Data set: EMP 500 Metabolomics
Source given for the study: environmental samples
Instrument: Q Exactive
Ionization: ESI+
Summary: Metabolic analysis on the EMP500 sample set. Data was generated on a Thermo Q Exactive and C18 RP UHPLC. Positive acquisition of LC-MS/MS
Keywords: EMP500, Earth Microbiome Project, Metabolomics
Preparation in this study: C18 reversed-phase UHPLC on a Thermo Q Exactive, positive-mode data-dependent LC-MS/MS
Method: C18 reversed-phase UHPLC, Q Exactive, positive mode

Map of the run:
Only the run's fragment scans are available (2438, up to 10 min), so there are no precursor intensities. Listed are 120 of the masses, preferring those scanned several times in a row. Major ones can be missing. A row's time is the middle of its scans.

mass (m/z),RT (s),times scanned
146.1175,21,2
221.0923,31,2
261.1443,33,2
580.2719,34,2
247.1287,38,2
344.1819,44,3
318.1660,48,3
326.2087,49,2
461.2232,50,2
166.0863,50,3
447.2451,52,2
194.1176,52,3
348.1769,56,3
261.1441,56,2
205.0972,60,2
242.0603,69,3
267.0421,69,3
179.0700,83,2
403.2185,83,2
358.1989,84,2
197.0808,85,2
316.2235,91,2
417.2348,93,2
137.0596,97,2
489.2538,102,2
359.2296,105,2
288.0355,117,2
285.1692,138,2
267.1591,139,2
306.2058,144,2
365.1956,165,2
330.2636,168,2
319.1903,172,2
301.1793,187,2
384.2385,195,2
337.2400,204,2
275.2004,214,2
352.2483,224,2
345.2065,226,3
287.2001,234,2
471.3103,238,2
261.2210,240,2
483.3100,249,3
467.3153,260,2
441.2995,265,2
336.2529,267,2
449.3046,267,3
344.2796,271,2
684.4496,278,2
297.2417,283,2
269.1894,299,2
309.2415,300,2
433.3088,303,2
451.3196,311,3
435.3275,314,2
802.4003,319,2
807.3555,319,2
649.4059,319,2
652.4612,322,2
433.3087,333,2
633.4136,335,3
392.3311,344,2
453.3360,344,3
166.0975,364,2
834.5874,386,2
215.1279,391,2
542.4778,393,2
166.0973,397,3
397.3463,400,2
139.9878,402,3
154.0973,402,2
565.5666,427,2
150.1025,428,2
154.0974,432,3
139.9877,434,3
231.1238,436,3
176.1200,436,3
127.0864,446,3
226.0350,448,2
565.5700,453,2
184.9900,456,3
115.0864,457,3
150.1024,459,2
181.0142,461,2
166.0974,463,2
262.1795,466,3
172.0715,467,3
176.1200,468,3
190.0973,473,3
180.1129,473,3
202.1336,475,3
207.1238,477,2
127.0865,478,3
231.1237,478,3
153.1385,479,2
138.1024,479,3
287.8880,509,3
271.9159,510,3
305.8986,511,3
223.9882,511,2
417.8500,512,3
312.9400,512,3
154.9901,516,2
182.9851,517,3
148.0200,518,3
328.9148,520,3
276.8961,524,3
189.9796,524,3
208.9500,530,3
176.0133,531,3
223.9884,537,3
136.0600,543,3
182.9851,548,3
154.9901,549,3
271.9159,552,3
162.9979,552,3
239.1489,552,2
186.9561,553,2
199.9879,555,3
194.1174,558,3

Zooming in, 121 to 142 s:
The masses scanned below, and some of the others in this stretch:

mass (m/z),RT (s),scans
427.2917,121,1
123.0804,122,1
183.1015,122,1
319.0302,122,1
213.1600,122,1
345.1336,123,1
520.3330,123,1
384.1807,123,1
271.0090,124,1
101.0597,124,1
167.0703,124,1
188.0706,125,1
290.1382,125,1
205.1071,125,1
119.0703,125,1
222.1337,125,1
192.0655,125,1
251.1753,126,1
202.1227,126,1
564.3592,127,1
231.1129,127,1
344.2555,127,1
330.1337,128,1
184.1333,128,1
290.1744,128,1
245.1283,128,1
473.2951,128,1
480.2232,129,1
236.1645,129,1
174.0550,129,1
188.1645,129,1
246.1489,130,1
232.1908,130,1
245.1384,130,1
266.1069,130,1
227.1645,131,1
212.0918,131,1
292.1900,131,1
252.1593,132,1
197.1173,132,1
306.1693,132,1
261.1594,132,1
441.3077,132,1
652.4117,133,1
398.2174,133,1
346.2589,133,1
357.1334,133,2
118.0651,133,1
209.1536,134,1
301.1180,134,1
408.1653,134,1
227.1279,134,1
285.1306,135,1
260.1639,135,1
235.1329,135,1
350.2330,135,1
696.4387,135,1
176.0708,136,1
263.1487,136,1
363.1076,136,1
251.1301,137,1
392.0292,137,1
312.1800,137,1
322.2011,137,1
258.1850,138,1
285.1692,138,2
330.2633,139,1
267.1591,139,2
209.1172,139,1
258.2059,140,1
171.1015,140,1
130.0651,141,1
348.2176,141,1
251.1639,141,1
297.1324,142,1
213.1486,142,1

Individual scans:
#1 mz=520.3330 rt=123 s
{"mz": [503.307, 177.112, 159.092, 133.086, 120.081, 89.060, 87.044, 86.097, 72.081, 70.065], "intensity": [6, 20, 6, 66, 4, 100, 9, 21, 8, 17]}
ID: The ion is C22H50NO12+.
Peaks: 87.044 C4H7O2+; 89.060 C4H9O2+; 177.112 C8H17O4+; 503.307 C22H47O12+ (NH3 lost)

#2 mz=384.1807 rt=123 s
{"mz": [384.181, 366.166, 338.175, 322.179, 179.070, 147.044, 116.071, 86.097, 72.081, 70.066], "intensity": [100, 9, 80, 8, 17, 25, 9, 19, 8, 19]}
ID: C22H26NO5+; most likely C22H25NO5 as [M+H]+. No structure assigned.
Peaks: 70.066 C4H8N+; 72.081 C4H10N+; 86.097 C5H12N+; 116.071 C5H10NO2+; 147.044 C9H7O2+; 179.070 C10H11O3+; 322.179 C21H24NO2+ (CH2O3 lost); 338.175 C21H24NO3+ (CH2O2 lost); 384.181 C22H26NO5+ (precursor)

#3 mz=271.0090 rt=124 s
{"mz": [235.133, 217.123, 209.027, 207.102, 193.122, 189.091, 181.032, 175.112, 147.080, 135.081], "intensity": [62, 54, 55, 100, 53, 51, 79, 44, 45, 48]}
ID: Unknown.

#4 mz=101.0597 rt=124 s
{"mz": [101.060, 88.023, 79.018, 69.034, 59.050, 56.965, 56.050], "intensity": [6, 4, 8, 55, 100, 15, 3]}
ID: The ion is C5H9O2+.
Peaks: 59.050 C3H7O+ (C2H2O lost); 69.034 C4H5O+ (CH4O lost); 101.060 C5H9O2+ (precursor)

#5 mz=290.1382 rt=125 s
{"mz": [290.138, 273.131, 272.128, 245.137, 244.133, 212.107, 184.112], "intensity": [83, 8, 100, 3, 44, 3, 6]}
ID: C16H20NO4+; most likely C16H19NO4 as [M+H]+. No structure assigned.
Peaks: 184.112 C13H14N+; 244.133 C15H18NO2+ (CH2O2 lost); 272.128 C16H18NO3+ (H2O lost); 290.138 C16H20NO4+ (precursor)

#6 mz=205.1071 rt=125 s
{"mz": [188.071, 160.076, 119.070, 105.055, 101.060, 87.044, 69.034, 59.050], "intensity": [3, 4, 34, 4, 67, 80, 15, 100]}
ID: C9H17O5+; most likely C9H16O5 as [M+H]+. No structure assigned.
Structure candidates for C9H16O5 [M+H]+, most likely first: [(2R)-4-methoxy-4-oxobutan-2-yl] (3R)-3-hydroxybutanoate, COC(=O)CC(C)OC(=O)CC(C)O (in silico) (0.11); other (0.89)
Peaks: 59.050 C3H7O+; 69.034 C4H5O+; 87.044 C4H7O2+; 101.060 C5H9O2+; 119.070 C5H11O3+ (C4H6O2 lost)

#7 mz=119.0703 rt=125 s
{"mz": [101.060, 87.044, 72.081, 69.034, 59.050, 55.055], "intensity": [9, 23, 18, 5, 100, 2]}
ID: The ion is C5H11O3+.
Peaks: 59.050 C3H7O+ (C2H4O2 lost); 69.034 C4H5O+; 87.044 C4H7O2+ (CH4O lost); 101.060 C5H9O2+ (H2O lost)

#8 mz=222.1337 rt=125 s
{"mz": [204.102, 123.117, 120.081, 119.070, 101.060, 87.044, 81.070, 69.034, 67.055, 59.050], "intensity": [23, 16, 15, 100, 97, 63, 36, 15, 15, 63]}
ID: Comes out with scan 6, and the two masses fit one molecule, C9H16O5, as [M+H]+ there and [M+NH4]+ here. The ion is then C9H20NO5+.
Structure candidates for C9H16O5 [M+NH4]+, most likely first: [(2R)-4-methoxy-4-oxobutan-2-yl] (3R)-3-hydroxybutanoate, COC(=O)CC(C)OC(=O)CC(C)O (in silico) (0.15); other (0.85)
Peaks: 59.050 C3H7O+; 67.055 C5H7+; 69.034 C4H5O+; 81.070 C6H9+; 87.044 C4H7O2+; 101.060 C5H9O2+; 119.070 C5H11O3+

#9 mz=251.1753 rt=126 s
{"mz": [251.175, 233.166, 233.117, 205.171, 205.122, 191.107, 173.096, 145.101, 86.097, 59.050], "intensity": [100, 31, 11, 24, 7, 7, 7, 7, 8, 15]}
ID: Ion formula probably C14H23N2O2+.
Peaks: 59.050 C3H7O+; 86.097 C5H12N+; 173.096 C12H13O+; 191.107 C12H15O2+ (C2H8N2 lost); 205.122 C13H17O2+ (CH6N2 lost); 205.171 C13H21N2+ (CH2O2 lost); 233.166 C14H21N2O+ (H2O lost); 251.175 C14H23N2O2+ (precursor)

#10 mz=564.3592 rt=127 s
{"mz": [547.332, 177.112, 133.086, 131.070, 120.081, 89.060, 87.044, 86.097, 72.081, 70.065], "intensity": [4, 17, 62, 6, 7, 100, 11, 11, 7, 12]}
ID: The ion is C24H54NO13+. Likely class: Organooxygen compounds.
Peaks: 87.044 C4H7O2+; 89.060 C4H9O2+; 131.070 C6H11O3+; 177.112 C8H17O4+

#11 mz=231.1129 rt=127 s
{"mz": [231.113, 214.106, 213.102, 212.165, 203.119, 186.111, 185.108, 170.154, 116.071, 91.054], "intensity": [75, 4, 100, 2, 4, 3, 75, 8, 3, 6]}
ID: The ion is C13H15N2O2+.
Peaks: 91.054 C7H7+; 185.108 C12H13N2+ (CH2O2 lost); 213.102 C13H13N2O+ (H2O lost); 231.113 C13H15N2O2+ (precursor)

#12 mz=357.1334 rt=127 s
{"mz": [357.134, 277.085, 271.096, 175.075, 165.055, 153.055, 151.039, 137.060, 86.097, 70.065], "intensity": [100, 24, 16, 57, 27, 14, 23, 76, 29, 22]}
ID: By mass alone: 86.097 C5H12N+, 70.065 C4H8N+.

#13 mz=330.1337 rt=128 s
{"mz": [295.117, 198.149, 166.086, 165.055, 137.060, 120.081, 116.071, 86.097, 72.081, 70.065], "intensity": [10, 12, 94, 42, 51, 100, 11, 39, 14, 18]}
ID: C18H20NO5+; most likely C18H19NO5 as [M+H]+. No structure assigned. Likely class: Carboxylic acids and derivatives.
Peaks: 70.065 C4H8N+; 72.081 C4H10N+; 86.097 C5H12N+; 116.071 C5H10NO2+; 120.081 C8H10N+; 137.060 C8H9O2+; 165.055 C9H9O3+; 166.086 C9H12NO2+

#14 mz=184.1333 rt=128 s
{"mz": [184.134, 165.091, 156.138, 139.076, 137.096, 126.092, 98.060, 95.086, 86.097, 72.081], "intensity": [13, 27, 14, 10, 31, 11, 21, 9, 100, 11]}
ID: The ion is C10H18NO2+.
Peaks: 72.081 C4H10N+; 86.097 C5H12N+ (C5H6O2 lost); 95.086 C7H11+ (C3H7NO2 lost); 98.060 C5H8NO+ (C5H10O lost); 126.092 C7H12NO+ (C3H6O lost); 137.096 C9H13O+ (CH5NO lost); 139.076 C8H11O2+ (C2H7N lost); 156.138 C9H18NO+ (CO lost); 184.134 C10H18NO2+ (precursor)

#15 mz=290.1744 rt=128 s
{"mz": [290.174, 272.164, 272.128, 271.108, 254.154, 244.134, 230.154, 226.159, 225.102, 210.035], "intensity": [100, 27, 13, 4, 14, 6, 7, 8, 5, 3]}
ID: The ion is C17H24NO3+.
Peaks: 226.159 C16H20N+ (CH2O2 + H2O lost); 230.154 C15H20NO+ (C2H4O2 lost); 244.134 C15H18NO2+ (C2H6O lost); 254.154 C17H20NO+ (2 H2O lost); 272.164 C17H22NO2+ (H2O lost); 290.174 C17H24NO3+ (precursor)

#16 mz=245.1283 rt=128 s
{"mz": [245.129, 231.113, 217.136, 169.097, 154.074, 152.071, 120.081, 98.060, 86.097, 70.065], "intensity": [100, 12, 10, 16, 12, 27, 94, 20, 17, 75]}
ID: The ion is C14H17N2O2+. Likely class: Carboxylic acids and derivatives.
Peaks: 70.065 C4H8N+; 86.097 C5H12N+; 98.060 C5H8NO+; 120.081 C8H10N+; 152.071 C8H10NO2+ (C6H7N lost); 154.074 C7H10N2O2+•; 169.097 C8H13N2O2+ (C6H4 lost); 231.113 C13H15N2O2+ (CH2 lost); 245.129 C14H17N2O2+ (precursor)

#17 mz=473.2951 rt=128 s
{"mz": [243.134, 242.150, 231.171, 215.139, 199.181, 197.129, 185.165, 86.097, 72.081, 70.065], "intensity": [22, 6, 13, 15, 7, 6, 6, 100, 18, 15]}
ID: The ion is C22H41N4O7+.
Peaks: 70.065 C4H8N+; 72.081 C4H10N+; 86.097 C5H12N+; 185.165 C10H21N2O+; 197.129 C10H17N2O2+; 199.181 C11H23N2O+; 215.139 C10H19N2O3+; 231.171 C11H23N2O3+; 242.150 C11H20N3O3+; 243.134 C11H19N2O4+

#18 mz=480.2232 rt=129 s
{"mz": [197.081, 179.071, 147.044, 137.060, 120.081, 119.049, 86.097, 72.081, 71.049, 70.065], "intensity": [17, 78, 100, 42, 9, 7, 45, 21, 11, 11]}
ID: Ion formula probably C24H34NO9+.
Peaks: 71.049 C4H7O+; 119.049 C8H7O+; 137.060 C8H9O2+; 147.044 C9H7O2+; 179.071 C10H11O3+; 197.081 C10H13O4+

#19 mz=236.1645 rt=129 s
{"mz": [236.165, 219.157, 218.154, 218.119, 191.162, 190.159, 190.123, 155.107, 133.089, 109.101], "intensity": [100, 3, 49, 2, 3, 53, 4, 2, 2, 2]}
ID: The ion is C14H22NO2+. Likely class: Pyridines and derivatives.
Peaks: 109.101 C8H13+; 190.123 C12H16NO+ (C2H6O lost); 190.159 C13H20N+ (CH2O2 lost); 218.154 C14H20NO+ (H2O lost); 236.165 C14H22NO2+ (precursor)

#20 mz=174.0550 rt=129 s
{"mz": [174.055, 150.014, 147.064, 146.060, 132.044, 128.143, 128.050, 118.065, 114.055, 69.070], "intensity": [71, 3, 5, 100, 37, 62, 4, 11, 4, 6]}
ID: The ion is C10H8NO2+.
Structure candidates, most likely first: (2-oxo-2,3-dihydro-1H-indol-3-yl)acetic acid, O=C(O)CC1C(O)=Nc2ccccc21 as [M+H-H2O]+ (0.47); 1,8b-dihydrofuro[2,3-b]indol-2-one, O=C1CC2C(=Nc3ccccc32)O1 as [M+H]+ (0.04); other (0.49)
Peaks: 118.065 C8H8N+ (C2O2 lost); 128.050 C9H6N+ (CH2O2 lost); 132.044 C8H6NO+ (C2H2O lost); 146.060 C9H8NO+ (CO lost); 174.055 C10H8NO2+ (precursor)

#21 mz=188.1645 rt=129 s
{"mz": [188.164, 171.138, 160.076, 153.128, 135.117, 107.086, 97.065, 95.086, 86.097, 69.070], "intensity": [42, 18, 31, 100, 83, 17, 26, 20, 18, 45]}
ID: The ion is C10H22NO2+.
Peaks: 69.070 C5H9+; 86.097 C5H12N+; 95.086 C7H11+; 97.065 C6H9O+; 107.086 C8H11+; 153.128 C10H17O+ (H2O + NH3 lost); 171.138 C10H19O2+ (NH3 lost); 188.164 C10H22NO2+ (precursor)

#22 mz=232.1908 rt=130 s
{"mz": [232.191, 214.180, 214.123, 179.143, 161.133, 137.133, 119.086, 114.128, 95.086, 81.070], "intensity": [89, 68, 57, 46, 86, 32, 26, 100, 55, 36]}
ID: The ion is C12H26NO3+.
Peaks: 81.070 C6H9+; 95.086 C7H11+; 114.128 C7H16N+; 119.086 C9H11+; 137.133 C10H17+; 161.133 C12H17+; 179.143 C12H19O+ (2 H2O + NH3 lost); 214.180 C12H24NO2+ (H2O lost); 232.191 C12H26NO3+ (precursor)

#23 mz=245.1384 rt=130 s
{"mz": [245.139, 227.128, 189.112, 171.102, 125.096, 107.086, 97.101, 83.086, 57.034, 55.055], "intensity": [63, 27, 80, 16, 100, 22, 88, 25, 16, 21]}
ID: The ion is C12H21O5+.
Peaks: 55.055 C4H7+; 57.034 C3H5O+; 83.086 C6H11+; 97.101 C7H13+; 107.086 C8H11+; 125.096 C8H13O+; 171.102 C9H15O3+ (C3H6O2 lost); 189.112 C9H17O4+ (C3H4O lost); 227.128 C12H19O4+ (H2O lost); 245.139 C12H21O5+ (precursor)

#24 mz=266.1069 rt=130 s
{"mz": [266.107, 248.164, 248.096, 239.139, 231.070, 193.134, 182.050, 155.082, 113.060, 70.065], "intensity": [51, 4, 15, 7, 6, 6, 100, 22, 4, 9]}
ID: Ion formula probably C11H16N5OS+. The call may need more than this one scan.
Structure candidates for C11H15N5OS [M+H]+, most likely first: CSc1nc(NCC=C(C)CO)c2[nH]cnc2n1 (0.44); other (0.56)
Peaks: 70.065 C4H8N+; 182.050 C6H8N5S+ (C5H8O lost); 231.070 C11H11N4S+ (H2O + NH3 lost); 248.096 C11H14N5S+ (H2O lost); 266.107 C11H16N5OS+ (precursor)

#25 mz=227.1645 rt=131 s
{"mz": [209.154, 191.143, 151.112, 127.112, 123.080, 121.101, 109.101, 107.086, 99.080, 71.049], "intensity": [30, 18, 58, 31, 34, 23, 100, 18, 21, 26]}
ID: C13H23O3+; most likely C13H22O3 as [M+H]+. No structure assigned.
Structure candidates for C13H22O3 [M+H]+, most likely first: 6,6-dimethyl-2,5,10-undecanetrione, CC(=O)CCCC(C)(C)C(=O)CCC(C)=O (0.15); other (0.85)
Peaks: 71.049 C4H7O+; 99.080 C6H11O+; 107.086 C8H11+; 109.101 C8H13+; 123.080 C8H11O+; 127.112 C8H15O+; 151.112 C10H15O+ (C3H8O2 lost); 191.143 C13H19O+ (2 H2O lost); 209.154 C13H21O2+ (H2O lost)

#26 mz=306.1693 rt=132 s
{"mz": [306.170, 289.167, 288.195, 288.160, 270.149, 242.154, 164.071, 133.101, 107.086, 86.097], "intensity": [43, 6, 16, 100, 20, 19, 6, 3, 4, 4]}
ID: C17H24NO4+; most likely C17H23NO4 as [M+H]+. No structure assigned.
Structure candidates for C17H23NO4 [M+H]+, most likely first: Iqalisetin A, CC1NC(=O)C(=C(O)C2C(C)C=CC3CC(O)CCC32)C1=O (0.09); CCC1C2OC(=O)C(C)C2C2=CC(=O)N3CCCCC1C23O (0.05); CC1=CC2CC3(O)C(=CC(=O)N3CC(=O)O)C(C)(C)C2CC1 (0.04); other (0.82)
Peaks: 86.097 C5H12N+; 164.071 C9H10NO2+; 242.154 C16H20NO+ (CH2O2 + H2O lost); 270.149 C17H20NO2+ (2 H2O lost); 288.160 C17H22NO3+ (H2O lost); 306.170 C17H24NO4+ (precursor)

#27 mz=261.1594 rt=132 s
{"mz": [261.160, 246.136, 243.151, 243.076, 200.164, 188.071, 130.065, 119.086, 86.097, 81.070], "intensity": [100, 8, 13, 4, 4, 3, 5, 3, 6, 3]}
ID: Ion formula probably C15H21N2O2+.
Peaks: 81.070 C6H9+; 86.097 C5H12N+; 119.086 C9H11+; 130.065 C9H8N+; 188.071 C11H10NO2+ (C4H11N lost); 246.136 C14H18N2O2+•; 261.160 C15H21N2O2+ (precursor)

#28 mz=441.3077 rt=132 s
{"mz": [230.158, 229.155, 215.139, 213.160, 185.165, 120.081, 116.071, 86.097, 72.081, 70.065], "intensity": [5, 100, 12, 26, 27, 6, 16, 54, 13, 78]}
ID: C22H41N4O5+; most likely C22H40N4O5 as [M+H]+. No structure assigned.
Peaks: 70.065 C4H8N+; 72.081 C4H10N+; 86.097 C5H12N+; 116.071 C5H10NO2+; 120.081 C8H10N+; 185.165 C10H21N2O+; 213.160 C11H21N2O2+; 215.139 C10H19N2O3+; 229.155 C11H21N2O3+

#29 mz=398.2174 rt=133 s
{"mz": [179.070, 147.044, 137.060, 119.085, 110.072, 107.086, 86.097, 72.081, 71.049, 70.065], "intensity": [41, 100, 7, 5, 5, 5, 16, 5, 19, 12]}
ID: Ion formula probably C20H32NO7+.
Peaks: 71.049 C4H7O+; 107.086 C8H11+; 119.085 C9H11+; 137.060 C8H9O2+; 147.044 C9H7O2+; 179.070 C10H11O3+

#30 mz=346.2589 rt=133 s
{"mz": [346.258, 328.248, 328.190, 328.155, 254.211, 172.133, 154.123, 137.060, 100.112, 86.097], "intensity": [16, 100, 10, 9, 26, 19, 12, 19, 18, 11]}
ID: C18H36NO5+; most likely C18H35NO5 as [M+H]+. No structure assigned.
Peaks: 86.097 C5H12N+; 100.112 C6H14N+; 137.060 C8H9O2+; 154.123 C9H16NO+; 172.133 C9H18NO2+; 254.211 C15H28NO2+ (C3H8O3 lost); 328.248 C18H34NO4+ (H2O lost); 346.258 C18H36NO5+ (precursor)

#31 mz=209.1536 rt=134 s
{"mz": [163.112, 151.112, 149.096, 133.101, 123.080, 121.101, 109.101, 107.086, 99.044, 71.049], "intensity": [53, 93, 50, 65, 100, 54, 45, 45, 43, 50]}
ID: Elutes with scan 25, and together they fit one molecule, C13H22O3, as [M+H]+ there and [M+H-H2O]+ here. That would make the ion C13H21O2+.
Peaks: 71.049 C4H7O+; 99.044 C5H7O2+; 107.086 C8H11+; 109.101 C8H13+; 123.080 C8H11O+ (C5H10O lost); 149.096 C10H13O+ (C3H8O lost); 151.112 C10H15O+ (C3H6O lost); 163.112 C11H15O+ (C2H6O lost)

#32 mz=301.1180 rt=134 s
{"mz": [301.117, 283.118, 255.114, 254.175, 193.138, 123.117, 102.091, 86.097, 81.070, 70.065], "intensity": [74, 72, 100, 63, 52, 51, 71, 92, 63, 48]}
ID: Ion formula probably C16H17N2O4+.
Peaks: 70.065 C4H8N+; 81.070 C6H9+; 255.114 C15H15N2O2+ (CH2O2 lost); 301.117 C16H17N2O4+ (precursor)

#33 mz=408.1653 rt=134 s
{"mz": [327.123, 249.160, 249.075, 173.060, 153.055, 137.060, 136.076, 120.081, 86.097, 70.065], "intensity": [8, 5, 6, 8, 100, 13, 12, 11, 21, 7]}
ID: The ion is C20H26NO8+.
Peaks: 137.060 C8H9O2+; 153.055 C8H9O3+; 173.060 C11H9O2+; 249.075 C13H13O5+; 327.123 C19H19O5+

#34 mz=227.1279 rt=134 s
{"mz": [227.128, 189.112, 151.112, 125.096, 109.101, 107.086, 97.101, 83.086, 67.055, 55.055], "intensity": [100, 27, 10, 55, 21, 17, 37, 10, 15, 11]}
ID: The ion is C12H19O4+.
Peaks: 55.055 C4H7+; 67.055 C5H7+; 83.086 C6H11+; 97.101 C7H13+; 107.086 C8H11+; 109.101 C8H13+; 125.096 C8H13O+; 151.112 C10H15O+ (C2H4O3 lost); 189.112 C9H17O4+ (C3H2 lost); 227.128 C12H19O4+ (precursor)

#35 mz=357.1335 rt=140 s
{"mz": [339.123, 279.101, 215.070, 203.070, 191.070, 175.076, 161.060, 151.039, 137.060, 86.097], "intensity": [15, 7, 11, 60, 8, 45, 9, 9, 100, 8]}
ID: The ion is C20H21O6+. This scan alone may not settle the call.
Peaks: 137.060 C8H9O2+; 151.039 C8H7O3+; 161.060 C10H9O2+; 175.076 C11H11O2+; 191.070 C11H11O3+; 203.070 C12H11O3+; 215.070 C13H11O3+; 279.101 C18H15O3+ (C2H6O3 lost); 339.123 C20H19O5+ (H2O lost)

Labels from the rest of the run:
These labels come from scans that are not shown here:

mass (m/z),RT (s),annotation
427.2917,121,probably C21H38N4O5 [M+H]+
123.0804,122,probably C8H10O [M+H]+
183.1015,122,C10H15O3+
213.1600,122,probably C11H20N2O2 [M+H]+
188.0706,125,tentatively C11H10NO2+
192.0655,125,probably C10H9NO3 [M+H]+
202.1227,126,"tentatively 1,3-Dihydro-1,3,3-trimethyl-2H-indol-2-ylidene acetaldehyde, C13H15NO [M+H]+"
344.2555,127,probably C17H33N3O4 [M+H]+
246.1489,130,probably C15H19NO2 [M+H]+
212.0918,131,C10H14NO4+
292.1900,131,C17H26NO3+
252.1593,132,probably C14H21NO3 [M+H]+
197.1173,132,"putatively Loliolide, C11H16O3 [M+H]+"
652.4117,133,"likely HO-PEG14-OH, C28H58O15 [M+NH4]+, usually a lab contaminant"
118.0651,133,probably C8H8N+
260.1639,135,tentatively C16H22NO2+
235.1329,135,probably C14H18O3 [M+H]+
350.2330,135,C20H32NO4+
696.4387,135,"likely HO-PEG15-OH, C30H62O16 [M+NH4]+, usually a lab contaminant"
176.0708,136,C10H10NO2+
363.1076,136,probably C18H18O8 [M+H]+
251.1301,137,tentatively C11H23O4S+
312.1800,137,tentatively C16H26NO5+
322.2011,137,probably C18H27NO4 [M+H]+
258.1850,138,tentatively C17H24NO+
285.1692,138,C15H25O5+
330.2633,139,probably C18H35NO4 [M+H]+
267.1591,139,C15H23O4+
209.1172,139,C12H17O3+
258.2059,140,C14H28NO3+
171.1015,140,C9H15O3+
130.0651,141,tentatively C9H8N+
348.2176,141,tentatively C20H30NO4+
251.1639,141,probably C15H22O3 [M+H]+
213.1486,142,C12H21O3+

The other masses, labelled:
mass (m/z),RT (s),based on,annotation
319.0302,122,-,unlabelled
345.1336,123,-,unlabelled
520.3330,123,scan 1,C22H50NO12+
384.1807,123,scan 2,probably C22H25NO5 [M+H]+
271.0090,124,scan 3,unlabelled
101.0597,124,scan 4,C5H9O2+
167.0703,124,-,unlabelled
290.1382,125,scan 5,probably C16H19NO4 [M+H]+
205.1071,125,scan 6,probably C9H16O5 [M+H]+
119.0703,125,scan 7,C5H11O3+
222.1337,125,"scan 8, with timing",probably [M+NH4]+ of the molecule that gives 205.1071 (C9H16O5)
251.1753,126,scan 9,tentatively C14H23N2O2+
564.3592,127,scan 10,C24H54NO13+
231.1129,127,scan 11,C13H15N2O2+
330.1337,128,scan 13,probably C18H19NO5 [M+H]+
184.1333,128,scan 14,C10H18NO2+
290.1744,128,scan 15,C17H24NO3+
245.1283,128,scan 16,C14H17N2O2+
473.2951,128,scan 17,C22H41N4O7+
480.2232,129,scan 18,tentatively C24H34NO9+
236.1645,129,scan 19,C14H22NO2+
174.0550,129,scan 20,C10H8NO2+
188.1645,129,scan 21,C10H22NO2+
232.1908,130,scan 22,C12H26NO3+
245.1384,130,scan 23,C12H21O5+
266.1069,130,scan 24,tentatively C11H16N5OS+
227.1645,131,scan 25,probably C13H22O3 [M+H]+
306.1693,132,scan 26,probably C17H23NO4 [M+H]+
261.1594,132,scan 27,tentatively C15H21N2O2+
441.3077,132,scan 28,probably C22H40N4O5 [M+H]+
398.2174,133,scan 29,tentatively C20H32NO7+
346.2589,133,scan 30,probably C18H35NO5 [M+H]+
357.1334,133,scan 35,probably C20H21O6+
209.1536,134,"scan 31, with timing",probably [M+H-H2O]+ of the molecule that gives 227.1645 (C13H22O3)
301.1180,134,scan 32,tentatively C16H17N2O4+
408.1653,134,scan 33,C20H26NO8+
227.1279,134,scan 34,C12H19O4+
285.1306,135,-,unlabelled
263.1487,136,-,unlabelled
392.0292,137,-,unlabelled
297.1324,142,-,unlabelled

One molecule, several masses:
- At 125 s, 2 masses probably come from one molecule, C9H16O5: 205.1071 [M+H]+ and 222.1337 [M+NH4]+.
- At 131 s, 2 masses probably come from one molecule, C13H22O3: 227.1645 [M+H]+ and 209.1536 [M+H-H2O]+.